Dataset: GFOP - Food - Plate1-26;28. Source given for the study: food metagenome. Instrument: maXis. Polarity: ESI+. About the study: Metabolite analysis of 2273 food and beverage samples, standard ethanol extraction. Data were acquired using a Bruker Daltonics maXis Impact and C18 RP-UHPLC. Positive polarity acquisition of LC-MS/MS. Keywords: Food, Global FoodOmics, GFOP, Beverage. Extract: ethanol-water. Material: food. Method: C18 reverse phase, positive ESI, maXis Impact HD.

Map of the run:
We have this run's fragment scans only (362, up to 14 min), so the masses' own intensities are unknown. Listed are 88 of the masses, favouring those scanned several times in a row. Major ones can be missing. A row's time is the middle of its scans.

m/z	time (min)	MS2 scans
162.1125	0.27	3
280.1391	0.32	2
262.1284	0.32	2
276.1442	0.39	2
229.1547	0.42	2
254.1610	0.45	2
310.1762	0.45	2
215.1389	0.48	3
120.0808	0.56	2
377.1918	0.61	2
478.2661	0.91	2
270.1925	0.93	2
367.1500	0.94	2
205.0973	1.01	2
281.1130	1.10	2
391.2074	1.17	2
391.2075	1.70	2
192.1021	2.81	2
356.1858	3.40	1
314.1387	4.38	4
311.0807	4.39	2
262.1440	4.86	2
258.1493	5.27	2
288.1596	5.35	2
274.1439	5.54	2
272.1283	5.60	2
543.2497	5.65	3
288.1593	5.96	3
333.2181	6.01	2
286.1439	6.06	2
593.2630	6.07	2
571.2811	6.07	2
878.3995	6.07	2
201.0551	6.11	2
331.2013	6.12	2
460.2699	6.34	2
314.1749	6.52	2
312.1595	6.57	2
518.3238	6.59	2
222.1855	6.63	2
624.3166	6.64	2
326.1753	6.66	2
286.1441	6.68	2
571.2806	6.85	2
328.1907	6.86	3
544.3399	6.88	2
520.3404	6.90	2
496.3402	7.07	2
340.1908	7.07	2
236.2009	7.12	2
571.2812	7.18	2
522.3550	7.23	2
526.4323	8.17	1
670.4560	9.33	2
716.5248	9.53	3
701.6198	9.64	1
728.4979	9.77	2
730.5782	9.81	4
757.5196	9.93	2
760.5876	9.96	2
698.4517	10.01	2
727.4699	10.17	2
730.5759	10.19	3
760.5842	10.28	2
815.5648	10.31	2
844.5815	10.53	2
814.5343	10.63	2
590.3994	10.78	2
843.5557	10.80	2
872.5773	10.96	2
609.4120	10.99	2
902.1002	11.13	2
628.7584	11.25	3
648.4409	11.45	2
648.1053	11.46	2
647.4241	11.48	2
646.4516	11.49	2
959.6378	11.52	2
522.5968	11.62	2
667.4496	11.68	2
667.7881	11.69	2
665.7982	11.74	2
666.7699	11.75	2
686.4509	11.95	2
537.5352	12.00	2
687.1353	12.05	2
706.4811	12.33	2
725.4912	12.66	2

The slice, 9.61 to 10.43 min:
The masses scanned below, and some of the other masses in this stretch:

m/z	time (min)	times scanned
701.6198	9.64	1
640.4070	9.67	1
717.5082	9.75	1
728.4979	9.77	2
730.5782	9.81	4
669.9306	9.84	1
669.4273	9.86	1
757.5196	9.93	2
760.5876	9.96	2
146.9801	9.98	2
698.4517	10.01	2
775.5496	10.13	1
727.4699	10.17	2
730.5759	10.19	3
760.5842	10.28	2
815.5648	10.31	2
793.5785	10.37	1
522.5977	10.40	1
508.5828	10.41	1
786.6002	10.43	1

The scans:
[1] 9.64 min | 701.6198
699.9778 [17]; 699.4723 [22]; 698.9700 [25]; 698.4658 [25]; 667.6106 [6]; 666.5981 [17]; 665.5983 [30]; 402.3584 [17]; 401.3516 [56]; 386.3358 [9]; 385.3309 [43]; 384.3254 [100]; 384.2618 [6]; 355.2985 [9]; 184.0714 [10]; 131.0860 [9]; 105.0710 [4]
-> Tentative composition C44H81N2O4+. Likely class: Fatty Acyls.
Peaks: 665.5983 C44H77N2O2+ (2 H2O lost) | 402.3584 C23H48NO4+ | 384.3254 C26H42NO+ | 131.0860 C10H11+
Candidates for C44H80N2O4 [M+H]+, with the chance of each: 0.28 CCCCCCC(O)CCCCCCCCCCC(=O)NCc1cccc(CNC(=O)CCCCCCCCCCC(O)CCCCCC)c1 | 0.17 CCCCCCC(O)CCCCCCCCCCC(=O)NCc1ccc(CNC(=O)CCCCCCCCCCC(O)CCCCCC)cc1 | 0.03 CCCCCCCC(O)CCCCCCCCCC(=O)NCc1cccc(CNC(=O)CCCCCCCCCC(O)CCCCCCC)c1 | 0.52 other

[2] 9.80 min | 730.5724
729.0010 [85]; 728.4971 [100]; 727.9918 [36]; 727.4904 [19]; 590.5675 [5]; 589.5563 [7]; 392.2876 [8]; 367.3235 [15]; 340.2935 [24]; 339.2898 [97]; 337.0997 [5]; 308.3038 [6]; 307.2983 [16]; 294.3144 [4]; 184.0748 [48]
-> Tentative composition C41H81NO7P+. This scan alone may not settle the call. Much of the strong signal is not assigned to this ion.

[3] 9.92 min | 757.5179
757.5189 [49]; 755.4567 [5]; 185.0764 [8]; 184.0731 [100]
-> Tentative composition C41H75NO9P+. What was isolated is the M+1 isotope of that ion.

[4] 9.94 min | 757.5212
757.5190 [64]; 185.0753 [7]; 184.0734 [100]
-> The ion is C41H75NO9P+. Likely class: Glycerophospholipids. What was isolated is the M+1 isotope of that ion.

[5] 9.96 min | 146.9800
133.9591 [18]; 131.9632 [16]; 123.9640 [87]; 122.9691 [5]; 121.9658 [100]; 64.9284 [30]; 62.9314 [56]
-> Likely inorganic or metal-containing ion.

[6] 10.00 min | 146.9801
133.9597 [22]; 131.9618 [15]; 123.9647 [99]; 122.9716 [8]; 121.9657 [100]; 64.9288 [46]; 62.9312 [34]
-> Likely inorganic or metal-containing ion.

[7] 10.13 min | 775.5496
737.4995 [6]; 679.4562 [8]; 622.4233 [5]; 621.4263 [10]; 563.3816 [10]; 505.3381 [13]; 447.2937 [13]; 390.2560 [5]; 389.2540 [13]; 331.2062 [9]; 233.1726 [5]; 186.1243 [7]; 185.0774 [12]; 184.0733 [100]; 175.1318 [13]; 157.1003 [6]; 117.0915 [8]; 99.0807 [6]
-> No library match. No confident formula. Small ions: 117.0915 C6H13O2+, 99.0807 C6H11O+.

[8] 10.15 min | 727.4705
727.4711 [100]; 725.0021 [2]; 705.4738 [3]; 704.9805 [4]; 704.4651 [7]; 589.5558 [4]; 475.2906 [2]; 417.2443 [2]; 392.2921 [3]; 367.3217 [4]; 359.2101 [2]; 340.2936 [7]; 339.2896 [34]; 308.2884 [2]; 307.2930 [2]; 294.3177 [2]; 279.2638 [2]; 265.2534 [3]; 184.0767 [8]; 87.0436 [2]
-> Tentative composition C38H73KO8P+. Another ion of the same compound would help confirm this.
Peaks: 727.4711 C38H73KO8P+ precursor | 367.3217 C23H43O3+ | 339.2896 C21H39O3+ | 265.2534 C18H33O+ | 87.0436 C4H7O2+

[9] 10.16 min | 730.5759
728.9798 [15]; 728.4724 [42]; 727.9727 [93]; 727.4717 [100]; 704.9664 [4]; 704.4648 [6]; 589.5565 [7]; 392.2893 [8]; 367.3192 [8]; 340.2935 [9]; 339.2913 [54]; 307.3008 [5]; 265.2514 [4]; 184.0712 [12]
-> The ion is C41H81NO7P+. This scan alone may not settle the call. Much of the strong signal is not assigned to this ion.

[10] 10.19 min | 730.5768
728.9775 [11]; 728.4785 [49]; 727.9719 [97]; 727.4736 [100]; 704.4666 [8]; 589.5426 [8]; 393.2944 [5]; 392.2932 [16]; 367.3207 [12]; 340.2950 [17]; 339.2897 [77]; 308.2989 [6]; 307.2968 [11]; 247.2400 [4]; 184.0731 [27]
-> The ion is C41H81NO7P+. This scan alone may not settle the call. Much of the strong signal is not assigned to this ion.

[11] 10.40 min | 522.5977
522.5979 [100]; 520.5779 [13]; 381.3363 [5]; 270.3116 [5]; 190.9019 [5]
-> The ion is C36H76N+. This scan alone may not settle the call.

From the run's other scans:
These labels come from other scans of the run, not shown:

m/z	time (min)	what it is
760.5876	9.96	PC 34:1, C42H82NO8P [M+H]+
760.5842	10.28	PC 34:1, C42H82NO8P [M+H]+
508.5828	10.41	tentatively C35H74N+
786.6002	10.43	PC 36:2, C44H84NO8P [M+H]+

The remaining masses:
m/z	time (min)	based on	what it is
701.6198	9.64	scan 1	tentatively C44H81N2O4+
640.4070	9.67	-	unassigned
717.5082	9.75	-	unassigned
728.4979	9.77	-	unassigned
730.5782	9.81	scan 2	tentatively C41H81NO7P+ (the spectrum may be mixed)
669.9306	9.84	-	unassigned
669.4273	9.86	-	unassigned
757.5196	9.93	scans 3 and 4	perhaps an isotope peak of C41H75NO9P+
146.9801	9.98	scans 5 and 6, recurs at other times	probably an inorganic or metal-containing ion (perhaps background, or a peak's tail)
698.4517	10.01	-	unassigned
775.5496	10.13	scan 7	unassigned
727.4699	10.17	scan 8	tentatively C38H73KO8P+
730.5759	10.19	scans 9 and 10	probably C41H81NO7P+ (the spectrum may be mixed)
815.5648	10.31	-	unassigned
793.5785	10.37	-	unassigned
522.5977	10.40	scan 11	probably C36H76N+